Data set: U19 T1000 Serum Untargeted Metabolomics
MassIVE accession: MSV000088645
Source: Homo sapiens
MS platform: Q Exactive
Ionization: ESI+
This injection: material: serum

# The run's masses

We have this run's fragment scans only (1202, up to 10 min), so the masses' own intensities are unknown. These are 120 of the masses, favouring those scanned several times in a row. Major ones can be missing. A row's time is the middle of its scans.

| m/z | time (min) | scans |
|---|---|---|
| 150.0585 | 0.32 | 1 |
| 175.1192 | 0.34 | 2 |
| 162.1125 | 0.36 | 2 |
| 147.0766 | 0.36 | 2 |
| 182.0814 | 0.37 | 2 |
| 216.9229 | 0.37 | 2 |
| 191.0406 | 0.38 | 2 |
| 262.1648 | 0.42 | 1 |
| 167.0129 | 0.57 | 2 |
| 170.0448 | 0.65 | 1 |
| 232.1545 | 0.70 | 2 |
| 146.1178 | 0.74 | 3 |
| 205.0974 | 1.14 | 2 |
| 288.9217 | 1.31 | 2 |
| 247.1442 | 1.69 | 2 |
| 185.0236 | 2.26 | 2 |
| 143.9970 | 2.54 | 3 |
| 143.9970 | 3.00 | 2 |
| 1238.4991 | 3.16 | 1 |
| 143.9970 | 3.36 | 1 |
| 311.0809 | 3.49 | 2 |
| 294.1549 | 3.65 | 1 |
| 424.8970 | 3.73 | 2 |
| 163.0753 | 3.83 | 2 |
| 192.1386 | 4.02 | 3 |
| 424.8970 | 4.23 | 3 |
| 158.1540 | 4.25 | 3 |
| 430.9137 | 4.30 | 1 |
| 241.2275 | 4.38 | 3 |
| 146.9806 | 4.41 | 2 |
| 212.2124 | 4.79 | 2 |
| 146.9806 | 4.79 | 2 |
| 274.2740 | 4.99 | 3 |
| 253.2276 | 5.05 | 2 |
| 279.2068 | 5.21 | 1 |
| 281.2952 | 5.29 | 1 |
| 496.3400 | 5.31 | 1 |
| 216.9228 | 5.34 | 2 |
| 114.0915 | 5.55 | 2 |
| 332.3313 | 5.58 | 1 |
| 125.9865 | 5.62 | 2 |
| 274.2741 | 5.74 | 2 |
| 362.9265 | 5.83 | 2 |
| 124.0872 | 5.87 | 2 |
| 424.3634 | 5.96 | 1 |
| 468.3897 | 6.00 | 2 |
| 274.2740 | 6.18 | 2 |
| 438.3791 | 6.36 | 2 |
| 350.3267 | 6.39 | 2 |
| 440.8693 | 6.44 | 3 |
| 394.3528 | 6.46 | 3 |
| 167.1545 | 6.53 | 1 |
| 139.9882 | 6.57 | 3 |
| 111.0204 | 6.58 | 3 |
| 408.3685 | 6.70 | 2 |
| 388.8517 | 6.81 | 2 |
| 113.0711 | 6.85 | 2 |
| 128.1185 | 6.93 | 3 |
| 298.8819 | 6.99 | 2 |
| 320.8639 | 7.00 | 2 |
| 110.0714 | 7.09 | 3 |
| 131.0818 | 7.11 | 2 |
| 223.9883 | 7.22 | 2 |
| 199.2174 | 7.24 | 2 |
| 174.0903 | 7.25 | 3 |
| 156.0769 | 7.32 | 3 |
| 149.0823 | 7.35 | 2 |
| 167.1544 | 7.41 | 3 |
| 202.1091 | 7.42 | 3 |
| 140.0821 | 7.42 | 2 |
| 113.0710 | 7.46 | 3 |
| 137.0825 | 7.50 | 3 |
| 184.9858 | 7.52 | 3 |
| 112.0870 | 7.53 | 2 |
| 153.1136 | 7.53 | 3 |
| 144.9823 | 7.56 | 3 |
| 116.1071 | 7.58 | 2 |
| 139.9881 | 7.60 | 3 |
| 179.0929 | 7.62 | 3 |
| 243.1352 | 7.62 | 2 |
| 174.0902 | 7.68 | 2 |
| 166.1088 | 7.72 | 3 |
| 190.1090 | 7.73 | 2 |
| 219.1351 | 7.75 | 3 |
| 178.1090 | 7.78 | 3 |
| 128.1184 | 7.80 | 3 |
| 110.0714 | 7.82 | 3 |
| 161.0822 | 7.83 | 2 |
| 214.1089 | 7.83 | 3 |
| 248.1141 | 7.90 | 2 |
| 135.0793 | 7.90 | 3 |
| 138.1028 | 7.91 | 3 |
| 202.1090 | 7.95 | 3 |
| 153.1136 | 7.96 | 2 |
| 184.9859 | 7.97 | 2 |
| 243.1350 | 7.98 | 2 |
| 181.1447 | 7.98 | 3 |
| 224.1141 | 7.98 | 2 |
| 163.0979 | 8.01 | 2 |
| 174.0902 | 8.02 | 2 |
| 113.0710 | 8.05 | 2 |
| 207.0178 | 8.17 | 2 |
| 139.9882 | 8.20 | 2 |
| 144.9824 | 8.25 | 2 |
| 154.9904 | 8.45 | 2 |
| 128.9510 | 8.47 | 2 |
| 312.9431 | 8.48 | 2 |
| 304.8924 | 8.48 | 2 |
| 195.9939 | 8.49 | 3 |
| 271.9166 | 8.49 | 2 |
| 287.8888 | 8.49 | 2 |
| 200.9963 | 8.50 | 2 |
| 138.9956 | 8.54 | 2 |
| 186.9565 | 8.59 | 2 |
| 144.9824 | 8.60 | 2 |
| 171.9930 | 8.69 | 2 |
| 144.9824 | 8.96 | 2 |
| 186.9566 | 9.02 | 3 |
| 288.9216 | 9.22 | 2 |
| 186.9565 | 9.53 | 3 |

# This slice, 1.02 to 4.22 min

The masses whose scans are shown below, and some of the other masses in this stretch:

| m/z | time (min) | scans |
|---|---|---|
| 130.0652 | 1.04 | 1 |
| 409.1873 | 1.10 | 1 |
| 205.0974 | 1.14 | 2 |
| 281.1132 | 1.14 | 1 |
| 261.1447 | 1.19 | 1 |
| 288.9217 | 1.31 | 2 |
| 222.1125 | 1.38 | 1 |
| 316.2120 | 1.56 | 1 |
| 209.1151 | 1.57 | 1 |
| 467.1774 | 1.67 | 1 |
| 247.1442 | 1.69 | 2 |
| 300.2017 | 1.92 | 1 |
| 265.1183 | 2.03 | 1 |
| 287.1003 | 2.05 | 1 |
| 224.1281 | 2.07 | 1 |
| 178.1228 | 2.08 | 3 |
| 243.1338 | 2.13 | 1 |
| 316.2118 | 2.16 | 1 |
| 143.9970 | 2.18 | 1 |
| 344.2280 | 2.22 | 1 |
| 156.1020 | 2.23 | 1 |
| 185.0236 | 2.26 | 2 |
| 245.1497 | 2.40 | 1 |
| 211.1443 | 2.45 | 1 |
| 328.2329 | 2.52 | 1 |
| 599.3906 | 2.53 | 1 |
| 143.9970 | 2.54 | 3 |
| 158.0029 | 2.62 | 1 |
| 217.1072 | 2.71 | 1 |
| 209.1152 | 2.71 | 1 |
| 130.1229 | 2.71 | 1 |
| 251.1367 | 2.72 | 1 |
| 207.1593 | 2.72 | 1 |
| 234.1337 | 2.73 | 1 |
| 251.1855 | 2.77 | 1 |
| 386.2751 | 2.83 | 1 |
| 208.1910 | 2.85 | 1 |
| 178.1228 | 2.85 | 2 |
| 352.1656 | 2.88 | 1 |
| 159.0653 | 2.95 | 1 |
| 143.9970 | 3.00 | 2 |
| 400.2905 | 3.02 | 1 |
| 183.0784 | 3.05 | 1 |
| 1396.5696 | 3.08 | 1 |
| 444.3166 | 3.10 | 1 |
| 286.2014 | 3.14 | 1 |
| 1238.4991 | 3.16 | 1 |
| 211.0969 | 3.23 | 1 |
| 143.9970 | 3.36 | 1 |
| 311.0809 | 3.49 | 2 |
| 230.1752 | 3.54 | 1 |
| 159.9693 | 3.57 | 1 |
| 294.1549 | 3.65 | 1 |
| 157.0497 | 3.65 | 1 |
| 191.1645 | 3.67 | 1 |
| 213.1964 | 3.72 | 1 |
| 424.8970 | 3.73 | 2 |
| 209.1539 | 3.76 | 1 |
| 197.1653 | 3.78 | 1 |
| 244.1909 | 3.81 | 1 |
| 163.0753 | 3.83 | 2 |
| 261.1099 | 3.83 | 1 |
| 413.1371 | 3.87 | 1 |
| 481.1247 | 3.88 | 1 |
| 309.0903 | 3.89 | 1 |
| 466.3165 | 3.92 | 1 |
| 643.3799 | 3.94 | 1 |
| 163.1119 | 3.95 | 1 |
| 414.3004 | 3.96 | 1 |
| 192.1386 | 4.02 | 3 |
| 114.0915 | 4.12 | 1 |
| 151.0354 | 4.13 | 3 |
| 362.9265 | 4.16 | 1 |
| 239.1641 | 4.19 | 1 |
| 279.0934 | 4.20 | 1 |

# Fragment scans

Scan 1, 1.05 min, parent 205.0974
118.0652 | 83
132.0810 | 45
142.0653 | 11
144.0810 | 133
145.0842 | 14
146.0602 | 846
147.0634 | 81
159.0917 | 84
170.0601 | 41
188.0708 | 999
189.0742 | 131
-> Level 2: Tryptophan | C11H12N2O2 | [M+H]+ | NC(Cc1c[nH]c2ccccc12)C(=O)O Could also be O=C(O)CNCc1c[nH]c2ccccc12. (Organoheterocyclic compounds / Indoles and derivatives).
Peak formulas, by exact mass: m/z 188.0708 C11H10NO2+ (NH3 lost); m/z 170.0601 C11H8NO+ (H2O + NH3 lost); m/z 159.0917 C10H11N2+ (CH2O2 lost); m/z 146.0602 C9H8NO+ (C2H5NO lost); m/z 144.0810 C10H10N+ (CH3NO2 lost); m/z 142.0653 C10H8N+ (CH5NO2 lost); m/z 132.0810 C9H10N+ (C2H3NO2 lost); m/z 118.0652 C8H8N+ (C3H5NO2 lost)

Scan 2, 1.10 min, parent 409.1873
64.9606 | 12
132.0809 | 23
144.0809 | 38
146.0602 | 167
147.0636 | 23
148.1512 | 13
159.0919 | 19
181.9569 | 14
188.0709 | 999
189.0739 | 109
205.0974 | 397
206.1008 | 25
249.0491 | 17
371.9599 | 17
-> Comes out with scan 1, and the two masses fit one molecule, C11H12N2O2, as [M+H]+ there and [2M+H]+ here. So this ion is probably C22H25N4O4+.
Peak formulas, by exact mass: m/z 205.0974 C11H13N2O2+; m/z 188.0709 C11H10NO2+; m/z 146.0602 C9H8NO+

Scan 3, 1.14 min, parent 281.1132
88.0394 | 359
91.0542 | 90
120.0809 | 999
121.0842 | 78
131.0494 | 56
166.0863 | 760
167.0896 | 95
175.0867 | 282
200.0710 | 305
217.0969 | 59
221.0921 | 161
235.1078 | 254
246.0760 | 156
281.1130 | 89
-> Neutral formula C13H16N2O5 ([M+H]+); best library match Asp-Phe, SMILES NC(CC(=O)O)C(=O)NC(Cc1ccccc1)C(=O)O. Belongs to Organic acids and derivatives / Carboxylic acids and derivatives.
Peak formulas, by exact mass: m/z 281.1130 C13H17N2O5+ (precursor); m/z 246.0760 C13H12NO4+ (H2O + NH3 lost); m/z 235.1078 C12H15N2O3+ (CH2O2 lost); m/z 221.0921 C11H13N2O3+ (piece *C(N)C(=O)NC(Cc1ccccc1)C(=O)O); m/z 217.0969 C12H13N2O2+ (CH2O2 + H2O lost); m/z 200.0710 C12H10NO2+; m/z 175.0867 C10H11N2O+; m/z 166.0863 C9H12NO2+ (piece *NC(Cc1ccccc1)C(=O)O); m/z 131.0494 C9H7O+; m/z 120.0809 C8H10N+ phenylalanine immonium; m/z 91.0542 C7H7+ benzyl/tropylium; m/z 88.0394 C3H6NO2+

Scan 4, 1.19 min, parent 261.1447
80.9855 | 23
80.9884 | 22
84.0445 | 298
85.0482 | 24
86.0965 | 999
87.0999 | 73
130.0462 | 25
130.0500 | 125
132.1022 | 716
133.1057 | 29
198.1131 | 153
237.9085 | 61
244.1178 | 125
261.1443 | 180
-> Putatively gamma-Glutamylleucine (C11H20N2O5, [M+H]+): CC(C)CC(NC(=O)CCC(N)C(=O)O)C(=O)O Stereochemistry is not determined. Belongs to Carboxylic acids and derivatives.
Peak formulas, by exact mass: m/z 261.1443 C11H21N2O5+ (precursor); m/z 244.1178 C11H18NO5+ (NH3 lost); m/z 198.1131 C10H16NO3+ (CH5NO2 lost); m/z 132.1022 C6H14NO2+; m/z 130.0500 C5H8NO3+; m/z 86.0965 C5H12N+; m/z 84.0445 C4H6NO+

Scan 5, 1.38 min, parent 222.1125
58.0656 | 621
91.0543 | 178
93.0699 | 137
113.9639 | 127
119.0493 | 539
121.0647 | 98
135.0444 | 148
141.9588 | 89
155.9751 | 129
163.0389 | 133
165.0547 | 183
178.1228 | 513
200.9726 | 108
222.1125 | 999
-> Ion formula C12H16NO3+; adduct and structure open. (p = 1.00).
Peak formulas, by exact mass: m/z 222.1125 C12H16NO3+ (precursor); m/z 178.1228 C11H16NO+ (CO2 lost); m/z 165.0547 C9H9O3+ (C3H7N lost); m/z 163.0389 C9H7O3+ (C3H9N lost); m/z 135.0444 C8H7O2+ (C4H9NO lost); m/z 121.0647 C8H9O+; m/z 119.0493 C8H7O+; m/z 93.0699 C7H9+; m/z 91.0543 C7H7+; m/z 58.0656 C3H8N+

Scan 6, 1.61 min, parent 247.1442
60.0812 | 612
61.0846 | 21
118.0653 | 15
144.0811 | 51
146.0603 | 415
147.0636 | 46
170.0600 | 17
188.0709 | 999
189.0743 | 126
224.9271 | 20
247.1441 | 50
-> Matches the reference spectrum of Hypaphorine. Formula C14H18N2O2, ion [M+H]+, structure C[N+](C)(C)C(Cc1c[nH]c2ccccc12)C(=O)[O-]. Belongs to Carboxylic acids and derivatives.
Peak formulas, by exact mass: m/z 247.1441 C14H19N2O2+ (precursor); m/z 188.0709 C11H10NO2+ (C3H9N lost); m/z 170.0600 C11H8NO+; m/z 146.0603 C9H8NO+; m/z 144.0811 C10H10N+; m/z 118.0653 C8H8N+ (piece *c1c[nH]c2ccccc12); m/z 60.0812 C3H10N+ protonated trimethylamine

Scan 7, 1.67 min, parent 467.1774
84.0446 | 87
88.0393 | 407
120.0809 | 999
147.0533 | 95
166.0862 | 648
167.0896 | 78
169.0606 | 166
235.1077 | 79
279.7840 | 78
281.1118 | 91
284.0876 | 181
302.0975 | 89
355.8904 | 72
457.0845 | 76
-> Likely formula C20H26N4O9 ([M+H]+, ion C20H27N4O9+). (p = 0.95). Likely class: Polypeptides.
Candidates for C20H26N4O9 [M+H]+, with the chance of each: 0.20 NC(CCC(=O)O)C(=O)NCC(=O)NC(CC(=O)O)C(=O)NC(Cc1ccccc1)C(=O)O (in silico); 0.80 none of these
Peak formulas, by exact mass: m/z 284.0876 C11H14N3O6+; m/z 235.1077 C12H15N2O3+; m/z 169.0606 C7H9N2O3+; m/z 166.0862 C9H12NO2+; m/z 120.0809 C8H10N+; m/z 88.0393 C3H6NO2+; m/z 84.0446 C4H6NO+

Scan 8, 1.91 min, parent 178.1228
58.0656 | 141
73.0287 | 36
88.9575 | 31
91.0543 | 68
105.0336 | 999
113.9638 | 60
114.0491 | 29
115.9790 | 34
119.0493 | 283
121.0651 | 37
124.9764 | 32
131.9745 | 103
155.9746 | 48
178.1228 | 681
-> Ion formula C11H16NO+; adduct and structure open. (p = 1.00).
Peak formulas, by exact mass: m/z 178.1228 C11H16NO+ (precursor); m/z 119.0493 C8H7O+ (C3H9N lost); m/z 105.0336 C7H5O+ (C4H11N lost); m/z 91.0543 C7H7+ (C4H9NO lost); m/z 58.0656 C3H8N+

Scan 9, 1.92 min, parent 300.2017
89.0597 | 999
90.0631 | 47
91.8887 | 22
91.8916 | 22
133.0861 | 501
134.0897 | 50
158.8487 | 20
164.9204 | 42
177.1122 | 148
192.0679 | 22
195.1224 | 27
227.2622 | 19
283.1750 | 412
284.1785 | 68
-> C12H26O7, seen as [M+NH4]+; assigned to Hexaethylene glycol, OCCOCCOCCOCCOCCOCCO. (p = 0.93). Likely class: Organooxygen compounds.
Candidates for C12H26O7 [M+NH4]+, with the chance of each: 0.93 Hexaethylene glycol, OCCOCCOCCOCCOCCOCCO; 0.07 none of these
Peak formulas, by exact mass: m/z 283.1750 C12H27O7+ (NH3 lost); m/z 133.0861 C6H13O3+ (piece *CCOCCOCCO); m/z 89.0597 C4H9O2+ (piece *CCOCCO)

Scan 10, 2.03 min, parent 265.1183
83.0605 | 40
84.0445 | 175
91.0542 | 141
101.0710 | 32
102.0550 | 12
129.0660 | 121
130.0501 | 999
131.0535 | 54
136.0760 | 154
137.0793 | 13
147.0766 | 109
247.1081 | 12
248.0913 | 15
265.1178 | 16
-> C13H16N2O4, seen as [M+H]+. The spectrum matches Phenylacetylglutamine, NC(=O)CCC(NC(=O)Cc1ccccc1)C(=O)O (MSI level 2). Class: Carboxylic acids and derivatives.
Peak formulas, by exact mass: m/z 265.1178 C13H17N2O4+ (precursor); m/z 248.0913 C13H14NO4+ (NH3 lost); m/z 247.1081 C13H15N2O3+ (H2O lost); m/z 147.0766 C5H11N2O3+ (piece *NC(CCC(N)=O)C(=O)O); m/z 136.0760 C8H10NO+ (piece *NC(=O)Cc1ccccc1); m/z 130.0501 C5H8NO3+ (piece *C(CCC(N)=O)C(=O)O); m/z 129.0660 C5H9N2O2+; m/z 102.0550 C4H8NO2+; m/z 101.0710 C4H9N2O+; m/z 91.0542 C7H7+ benzyl/tropylium; m/z 84.0445 C4H6NO+; m/z 83.0605 C4H7N2+

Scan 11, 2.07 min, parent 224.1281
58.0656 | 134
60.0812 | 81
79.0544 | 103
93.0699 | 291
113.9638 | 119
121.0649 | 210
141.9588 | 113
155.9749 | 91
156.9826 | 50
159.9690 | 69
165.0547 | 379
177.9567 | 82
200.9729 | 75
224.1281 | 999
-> Ion formula C12H18NO3+; adduct and structure open. (p = 1.00).
Peak formulas, by exact mass: m/z 224.1281 C12H18NO3+ (precursor); m/z 165.0547 C9H9O3+ (C3H9N lost); m/z 121.0649 C8H9O+; m/z 93.0699 C7H9+; m/z 79.0544 C6H7+; m/z 60.0812 C3H10N+; m/z 58.0656 C3H8N+

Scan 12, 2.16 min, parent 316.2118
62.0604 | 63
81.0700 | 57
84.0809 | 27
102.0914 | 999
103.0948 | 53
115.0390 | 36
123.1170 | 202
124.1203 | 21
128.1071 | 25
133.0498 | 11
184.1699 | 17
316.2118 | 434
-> Likely formula C16H29NO5 ([M+H]+, ion C16H30NO5+). (p = 0.92). Likely class: Fatty Acyls.
Candidates for C16H29NO5 [M+H]+, with the chance of each: 0.11 COC(=O)CCC(=O)OCCN1C(C)(C)CC(O)CC1(C)C; 0.03 CC1(C)CC(OC(=O)CCCC(=O)O)CC(C)(C)N1CCO (in silico); 0.03 COC(=O)CCC(=O)OC1CC(C)(C)N(CCO)C(C)(C)C1 (in silico); 0.83 none of these
Peak formulas, by exact mass: m/z 316.2118 C16H30NO5+ (precursor); m/z 123.1170 C9H15+; m/z 102.0914 C5H12NO+; m/z 81.0700 C6H9+; m/z 62.0604 C2H8NO+

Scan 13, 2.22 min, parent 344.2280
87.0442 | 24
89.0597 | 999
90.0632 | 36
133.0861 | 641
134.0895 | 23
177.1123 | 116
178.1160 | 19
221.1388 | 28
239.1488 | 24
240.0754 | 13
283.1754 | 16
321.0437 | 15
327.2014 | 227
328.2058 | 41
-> C14H30O8, seen as [M+NH4]+; assigned to heptaethylene glycol, OCCOCCOCCOCCOCCOCCOCCO. (p = 0.96). Likely class: Organooxygen compounds.
Candidates for C14H30O8 [M+NH4]+, with the chance of each: 0.96 heptaethylene glycol, OCCOCCOCCOCCOCCOCCOCCO; 0.04 none of these
Peak formulas, by exact mass: m/z 327.2014 C14H31O8+ (NH3 lost); m/z 177.1123 C8H17O4+ (piece *CCOCCOCCOCCO); m/z 133.0861 C6H13O3+ (piece *CCOCCOCCO); m/z 89.0597 C4H9O2+ (piece *CCOCCO)

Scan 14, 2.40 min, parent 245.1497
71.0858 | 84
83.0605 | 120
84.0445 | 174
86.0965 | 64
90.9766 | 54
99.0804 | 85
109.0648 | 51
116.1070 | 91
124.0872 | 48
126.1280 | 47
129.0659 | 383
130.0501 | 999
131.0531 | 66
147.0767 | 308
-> Level 2: C11H20N2O4 | [M+H]+ | CCCCCC(=O)NC(CCC(N)=O)C(=O)O.
Peak formulas, by exact mass: m/z 147.0767 C5H11N2O3+ (piece *NC(CCC(N)=O)C(=O)O); m/z 130.0501 C5H8NO3+ (piece *C(CCC(N)=O)C(=O)O); m/z 129.0659 C5H9N2O2+; m/z 116.1070 C6H14NO+ (piece *NC(=O)CCCCC); m/z 99.0804 C6H11O+ (piece *C(=O)CCCCC); m/z 84.0445 C4H6NO+; m/z 83.0605 C4H7N2+; m/z 71.0858 C5H11+ (piece *CCCCC)

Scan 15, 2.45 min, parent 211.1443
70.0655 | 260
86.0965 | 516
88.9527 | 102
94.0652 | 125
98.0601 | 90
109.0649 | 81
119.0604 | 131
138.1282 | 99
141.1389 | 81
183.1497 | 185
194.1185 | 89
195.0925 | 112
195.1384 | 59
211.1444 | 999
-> Ion formula C11H19N2O2+; adduct and structure open. (p = 0.99). Likely class: Carboxylic acids and derivatives.
Peak formulas, by exact mass: m/z 211.1444 C11H19N2O2+ (precursor); m/z 194.1185 C11H16NO2+ (NH3 lost); m/z 183.1497 C10H19N2O+ (CO lost); m/z 141.1389 C8H17N2+ (C3H2O2 lost); m/z 138.1282 C9H16N+ (C2H3NO2 lost); m/z 109.0649 C7H9O+; m/z 98.0601 C5H8NO+; m/z 94.0652 C6H8N+; m/z 86.0965 C5H12N+; m/z 70.0655 C4H8N+

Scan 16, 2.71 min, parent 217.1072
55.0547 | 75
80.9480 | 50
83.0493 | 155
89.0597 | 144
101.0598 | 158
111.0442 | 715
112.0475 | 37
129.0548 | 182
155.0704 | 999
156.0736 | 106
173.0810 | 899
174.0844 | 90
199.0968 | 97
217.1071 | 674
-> Ion formula C10H17O5+; adduct and structure open. (p = 0.99).
Peak formulas, by exact mass: m/z 217.1071 C10H17O5+ (precursor); m/z 199.0968 C10H15O4+ (H2O lost); m/z 173.0810 C8H13O4+ (C2H4O lost); m/z 155.0704 C8H11O3+ (C2H6O2 lost); m/z 129.0548 C6H9O3+ (C4H8O2 lost); m/z 111.0442 C6H7O2+; m/z 101.0598 C5H9O2+; m/z 89.0597 C4H9O2+; m/z 83.0493 C5H7O+; m/z 55.0547 C4H7+

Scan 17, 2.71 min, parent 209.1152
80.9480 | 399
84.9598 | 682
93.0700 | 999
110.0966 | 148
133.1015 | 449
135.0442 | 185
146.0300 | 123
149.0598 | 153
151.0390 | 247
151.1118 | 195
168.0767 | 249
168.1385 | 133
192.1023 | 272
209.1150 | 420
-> Best ion formula, uncertain: C10H18NaO3+. The call may need more than this one scan. Much of the strong signal is not assigned to this ion.

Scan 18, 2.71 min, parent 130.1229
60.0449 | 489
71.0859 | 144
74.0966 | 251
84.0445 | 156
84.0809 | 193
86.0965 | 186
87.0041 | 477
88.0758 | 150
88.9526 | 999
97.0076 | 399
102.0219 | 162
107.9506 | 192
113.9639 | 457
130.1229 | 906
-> Best ion formula, uncertain: C7H16NO+.

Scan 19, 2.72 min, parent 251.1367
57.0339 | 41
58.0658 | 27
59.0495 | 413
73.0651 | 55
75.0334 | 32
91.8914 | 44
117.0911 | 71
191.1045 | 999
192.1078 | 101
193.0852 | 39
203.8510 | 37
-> Fragments with one fitting formula: 117.0911 C6H13O2+, 73.0651 C4H9O+, 59.0495 C3H7O+.

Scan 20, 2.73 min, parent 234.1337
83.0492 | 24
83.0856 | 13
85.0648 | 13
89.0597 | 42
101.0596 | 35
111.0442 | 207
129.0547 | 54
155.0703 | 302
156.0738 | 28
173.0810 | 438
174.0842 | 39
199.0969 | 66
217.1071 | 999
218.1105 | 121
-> Ion formula C10H20NO5+; adduct and structure open. (p = 1.00).
Peak formulas, by exact mass: m/z 217.1071 C10H17O5+ (NH3 lost); m/z 199.0969 C10H15O4+ (H2O + NH3 lost); m/z 173.0810 C8H13O4+ (C2H7NO lost); m/z 155.0703 C8H11O3+; m/z 129.0547 C6H9O3+; m/z 111.0442 C6H7O2+; m/z 89.0597 C4H9O2+

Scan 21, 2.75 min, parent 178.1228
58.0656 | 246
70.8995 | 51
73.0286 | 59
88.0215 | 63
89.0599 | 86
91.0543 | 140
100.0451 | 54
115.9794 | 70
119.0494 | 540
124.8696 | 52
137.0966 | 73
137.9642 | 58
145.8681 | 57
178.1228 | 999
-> Ion formula C11H16NO+; adduct and structure open. (p = 1.00).
Peak formulas, by exact mass: m/z 178.1228 C11H16NO+ (precursor); m/z 137.0966 C9H13O+ (C2H3N lost); m/z 119.0494 C8H7O+ (C3H9N lost); m/z 91.0543 C7H7+ (C4H9NO lost); m/z 58.0656 C3H8N+

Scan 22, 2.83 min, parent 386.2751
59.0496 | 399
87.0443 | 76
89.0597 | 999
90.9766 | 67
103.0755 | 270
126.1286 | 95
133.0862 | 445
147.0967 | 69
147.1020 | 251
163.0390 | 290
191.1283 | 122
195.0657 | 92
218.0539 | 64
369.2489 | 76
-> Likely formula C17H36O8 ([M+NH4]+, ion C17H40NO8+). (p = 0.95). Likely class: Organooxygen compounds.
Peak formulas, by exact mass: m/z 369.2489 C17H37O8+ (NH3 lost); m/z 191.1283 C9H19O4+; m/z 147.1020 C7H15O3+; m/z 133.0862 C6H13O3+; m/z 103.0755 C5H11O2+; m/z 89.0597 C4H9O2+; m/z 87.0443 C4H7O2+; m/z 59.0496 C3H7O+

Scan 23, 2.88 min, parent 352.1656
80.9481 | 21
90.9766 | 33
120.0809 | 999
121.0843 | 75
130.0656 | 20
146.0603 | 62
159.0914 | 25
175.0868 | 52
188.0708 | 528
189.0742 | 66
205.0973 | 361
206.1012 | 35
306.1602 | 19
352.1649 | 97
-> Neutral formula C20H21N3O3 ([M+H]+); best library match H-phe-trp-oh, SMILES O=C(O)C(Cc1c[nH]c2ccccc12)NC(=O)C(N)Cc1ccccc1. Compound class: Organic acids and derivatives / Carboxylic acids and derivatives.
Peak formulas, by exact mass: m/z 352.1649 C20H22N3O3+ (precursor); m/z 306.1602 C19H20N3O+ (CH2O2 lost); m/z 205.0973 C11H13N2O2+ (piece *NC(Cc1c[nH]c2ccccc12)C(=O)O); m/z 188.0708 C11H10NO2+ (piece *C(Cc1c[nH]c2ccccc12)C(=O)O); m/z 175.0868 C10H11N2O+; m/z 159.0914 C10H11N2+ tryptophan immonium; m/z 146.0603 C9H8NO+; m/z 130.0656 C9H8N+ indolylmethyl (quinolinium); m/z 120.0809 C8H10N+ phenylalanine immonium

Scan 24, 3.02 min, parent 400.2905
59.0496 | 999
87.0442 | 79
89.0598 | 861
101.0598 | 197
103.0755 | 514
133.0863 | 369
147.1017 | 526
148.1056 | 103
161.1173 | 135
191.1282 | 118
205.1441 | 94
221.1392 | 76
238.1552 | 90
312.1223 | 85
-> Likely formula C18H38O8 ([M+NH4]+, ion C18H42NO8+). (p = 0.96). Likely class: Organooxygen compounds.
Peak formulas, by exact mass: m/z 205.1441 C10H21O4+; m/z 191.1282 C9H19O4+; m/z 161.1173 C8H17O3+; m/z 147.1017 C7H15O3+; m/z 133.0863 C6H13O3+; m/z 103.0755 C5H11O2+; m/z 101.0598 C5H9O2+; m/z 89.0598 C4H9O2+; m/z 87.0442 C4H7O2+; m/z 59.0496 C3H7O+

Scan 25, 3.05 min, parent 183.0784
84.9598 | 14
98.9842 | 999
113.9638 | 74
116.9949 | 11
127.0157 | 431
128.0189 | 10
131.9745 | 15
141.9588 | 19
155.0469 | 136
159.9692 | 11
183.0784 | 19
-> C6H15O4P, seen as [M+H]+; assigned to Triethyl phosphate, CCOP(=O)(OCC)OCC. (p = 0.98). Likely class: Organic phosphoric acids and derivatives.
Candidates for C6H15O4P [M+H]+, with the chance of each: 0.98 Triethyl phosphate, CCOP(=O)(OCC)OCC; 0.02 none of these
Peak formulas, by exact mass: m/z 183.0784 C6H16O4P+ (precursor); m/z 155.0469 C4H12O4P+ (C2H4 lost); m/z 127.0157 C2H8O4P+ (C4H8 lost); m/z 98.9842 H4O4P+ (C6H12 lost)

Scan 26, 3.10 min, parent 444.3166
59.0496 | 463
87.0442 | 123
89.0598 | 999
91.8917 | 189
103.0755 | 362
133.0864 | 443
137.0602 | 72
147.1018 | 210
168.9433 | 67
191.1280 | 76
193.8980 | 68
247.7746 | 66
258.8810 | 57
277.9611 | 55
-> Likely formula C20H42O9 ([M+NH4]+, ion C20H46NO9+). (p = 0.96). Likely class: Organooxygen compounds.
Peak formulas, by exact mass: m/z 191.1280 C9H19O4+; m/z 147.1018 C7H15O3+; m/z 137.0602 C8H9O2+; m/z 133.0864 C6H13O3+; m/z 103.0755 C5H11O2+; m/z 89.0598 C4H9O2+; m/z 87.0442 C4H7O2+; m/z 59.0496 C3H7O+

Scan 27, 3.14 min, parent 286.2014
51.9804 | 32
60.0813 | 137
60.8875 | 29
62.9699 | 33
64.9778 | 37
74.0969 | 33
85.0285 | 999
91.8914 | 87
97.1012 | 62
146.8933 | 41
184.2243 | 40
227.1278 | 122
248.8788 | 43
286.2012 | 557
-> Level 3: CAR 8:1 | C15H27NO4 | [M+H]+. Double-bond position and branching are not determined.
Peak formulas, by exact mass: m/z 286.2012 C15H28NO4+ (precursor); m/z 227.1278 C12H19O4+ (C3H9N lost); m/z 97.1012 C7H13+; m/z 85.0285 C4H5O2+; m/z 60.0813 C3H10N+

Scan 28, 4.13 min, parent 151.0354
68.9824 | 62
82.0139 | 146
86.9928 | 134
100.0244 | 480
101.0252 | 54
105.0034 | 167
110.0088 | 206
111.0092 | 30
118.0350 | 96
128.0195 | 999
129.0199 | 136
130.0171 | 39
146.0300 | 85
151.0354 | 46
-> Probably not a sample metabolite as such: magnesium adduct ion, MgC5H7N2O2+. (p = 0.79)

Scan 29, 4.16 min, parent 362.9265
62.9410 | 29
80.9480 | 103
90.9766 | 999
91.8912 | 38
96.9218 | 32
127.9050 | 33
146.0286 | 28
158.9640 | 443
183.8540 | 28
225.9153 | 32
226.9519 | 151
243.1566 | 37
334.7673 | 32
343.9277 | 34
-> Likely salt cluster ion. (p = 0.80)

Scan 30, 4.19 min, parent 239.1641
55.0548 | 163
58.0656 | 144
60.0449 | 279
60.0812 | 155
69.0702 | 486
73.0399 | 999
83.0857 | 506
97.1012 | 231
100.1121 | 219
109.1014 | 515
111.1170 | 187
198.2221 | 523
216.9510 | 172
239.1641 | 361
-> Ion formula C14H23O3+; adduct and structure open. A better scan would help confirm this.

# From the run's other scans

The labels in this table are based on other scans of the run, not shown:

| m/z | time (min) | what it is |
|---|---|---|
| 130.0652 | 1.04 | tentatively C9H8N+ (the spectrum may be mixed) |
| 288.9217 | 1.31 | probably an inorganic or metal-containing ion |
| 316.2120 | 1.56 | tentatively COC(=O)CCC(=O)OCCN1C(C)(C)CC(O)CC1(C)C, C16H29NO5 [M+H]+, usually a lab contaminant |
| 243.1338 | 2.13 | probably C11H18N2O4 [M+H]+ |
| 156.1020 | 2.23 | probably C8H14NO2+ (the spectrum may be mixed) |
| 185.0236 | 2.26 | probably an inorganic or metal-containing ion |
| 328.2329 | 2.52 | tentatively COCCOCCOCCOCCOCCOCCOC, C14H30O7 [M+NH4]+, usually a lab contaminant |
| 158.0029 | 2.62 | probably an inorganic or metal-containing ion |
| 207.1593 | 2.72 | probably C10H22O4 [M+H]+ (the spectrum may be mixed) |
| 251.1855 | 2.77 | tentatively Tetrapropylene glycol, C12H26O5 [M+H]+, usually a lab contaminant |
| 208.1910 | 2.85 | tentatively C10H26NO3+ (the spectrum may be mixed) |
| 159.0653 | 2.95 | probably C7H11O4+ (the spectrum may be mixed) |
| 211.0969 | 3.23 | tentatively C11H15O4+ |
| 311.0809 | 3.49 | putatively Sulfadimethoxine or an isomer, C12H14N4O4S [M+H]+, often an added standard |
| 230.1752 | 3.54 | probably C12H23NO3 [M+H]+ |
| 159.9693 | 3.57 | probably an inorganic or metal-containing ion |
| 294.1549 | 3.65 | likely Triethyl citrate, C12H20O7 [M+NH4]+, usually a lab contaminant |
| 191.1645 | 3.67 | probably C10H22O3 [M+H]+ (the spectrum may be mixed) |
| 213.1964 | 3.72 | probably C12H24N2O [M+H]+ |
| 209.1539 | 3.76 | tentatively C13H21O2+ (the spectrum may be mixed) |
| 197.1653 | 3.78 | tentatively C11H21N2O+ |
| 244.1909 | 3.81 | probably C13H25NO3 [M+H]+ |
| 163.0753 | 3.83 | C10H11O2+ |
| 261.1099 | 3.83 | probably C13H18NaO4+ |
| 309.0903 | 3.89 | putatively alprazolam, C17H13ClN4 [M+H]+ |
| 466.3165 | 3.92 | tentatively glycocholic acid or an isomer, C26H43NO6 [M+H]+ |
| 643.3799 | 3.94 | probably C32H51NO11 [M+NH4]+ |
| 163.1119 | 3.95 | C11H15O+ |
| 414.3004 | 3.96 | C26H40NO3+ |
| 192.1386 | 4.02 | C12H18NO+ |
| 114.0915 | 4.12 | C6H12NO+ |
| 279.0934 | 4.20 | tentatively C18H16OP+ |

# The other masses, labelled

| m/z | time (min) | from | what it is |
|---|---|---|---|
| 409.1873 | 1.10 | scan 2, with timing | probably [2M+H]+ of the molecule that gives 205.0974 (putatively Tryptophan or an isomer) |
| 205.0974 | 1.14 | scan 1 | putatively Tryptophan or an isomer, C11H12N2O2 [M+H]+ |
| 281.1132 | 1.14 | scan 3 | putatively Asp-Phe, C13H16N2O5 [M+H]+ |
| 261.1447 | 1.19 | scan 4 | putatively gamma-Glutamylleucine or an isomer, C11H20N2O5 [M+H]+ |
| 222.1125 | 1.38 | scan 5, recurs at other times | C12H16NO3+ (perhaps background, or a peak's tail) |
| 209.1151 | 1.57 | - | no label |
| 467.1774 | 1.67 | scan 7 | probably C20H26N4O9 [M+H]+ |
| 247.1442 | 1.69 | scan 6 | putatively Hypaphorine, C14H18N2O2 [M+H]+ |
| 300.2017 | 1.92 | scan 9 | Hexaethylene glycol, C12H26O7 [M+NH4]+, usually a lab contaminant |
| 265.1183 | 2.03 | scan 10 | putatively Phenylacetylglutamine, C13H16N2O4 [M+H]+ |
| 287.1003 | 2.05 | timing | probably [M+Na]+ of the molecule that gives 265.1183 (putatively Phenylacetylglutamine) |
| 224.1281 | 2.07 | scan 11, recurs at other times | C12H18NO3+ (perhaps background, or a peak's tail) |
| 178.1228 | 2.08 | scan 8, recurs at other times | C11H16NO+ (perhaps background, or a peak's tail) |
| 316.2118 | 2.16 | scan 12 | probably C16H29NO5 [M+H]+ |
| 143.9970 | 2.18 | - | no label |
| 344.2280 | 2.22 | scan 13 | heptaethylene glycol, C14H30O8 [M+NH4]+, usually a lab contaminant |
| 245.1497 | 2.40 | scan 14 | putatively CCCCCC(=O)NC(CCC(N)=O)C(=O)O, C11H20N2O4 [M+H]+ |
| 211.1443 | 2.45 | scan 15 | C11H19N2O2+ |
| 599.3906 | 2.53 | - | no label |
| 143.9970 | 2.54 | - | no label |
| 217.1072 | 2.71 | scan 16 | C10H17O5+ |
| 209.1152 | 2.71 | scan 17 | tentatively C10H18NaO3+ (the spectrum may be mixed) |
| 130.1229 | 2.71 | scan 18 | tentatively C7H16NO+ |
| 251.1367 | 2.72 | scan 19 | no label |
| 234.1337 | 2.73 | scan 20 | C10H20NO5+ |
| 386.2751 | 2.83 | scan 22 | probably C17H36O8 [M+NH4]+ |
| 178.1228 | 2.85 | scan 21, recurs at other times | C11H16NO+ (perhaps background, or a peak's tail) |
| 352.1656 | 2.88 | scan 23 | putatively H-phe-trp-oh, C20H21N3O3 [M+H]+ |
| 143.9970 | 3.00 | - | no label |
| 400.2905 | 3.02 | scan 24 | probably C18H38O8 [M+NH4]+ |
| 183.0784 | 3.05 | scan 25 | Triethyl phosphate, C6H15O4P [M+H]+, usually a lab contaminant |
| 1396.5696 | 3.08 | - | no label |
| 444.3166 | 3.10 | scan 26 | probably C20H42O9 [M+NH4]+ |
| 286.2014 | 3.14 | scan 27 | CAR 8:1, C15H27NO4 [M+H]+ |
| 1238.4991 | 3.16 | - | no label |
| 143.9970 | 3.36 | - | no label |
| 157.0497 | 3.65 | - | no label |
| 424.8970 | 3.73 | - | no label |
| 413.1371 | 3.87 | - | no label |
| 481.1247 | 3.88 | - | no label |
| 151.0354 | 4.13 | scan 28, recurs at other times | probably a magnesium adduct ion (perhaps background, or a peak's tail) |
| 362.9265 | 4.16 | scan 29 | probably a salt cluster ion |
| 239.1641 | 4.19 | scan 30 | probably C14H23O3+ |

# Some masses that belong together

- At 1.14 min, 2 masses probably come from one molecule, putatively Tryptophan or an isomer (C11H12N2O2): 205.0974 [M+H]+ and 409.1873 [2M+H]+.
- At 2.03 min, 2 masses probably come from one molecule, putatively Phenylacetylglutamine (C13H16N2O4): 265.1183 [M+H]+ and 287.1003 [M+Na]+.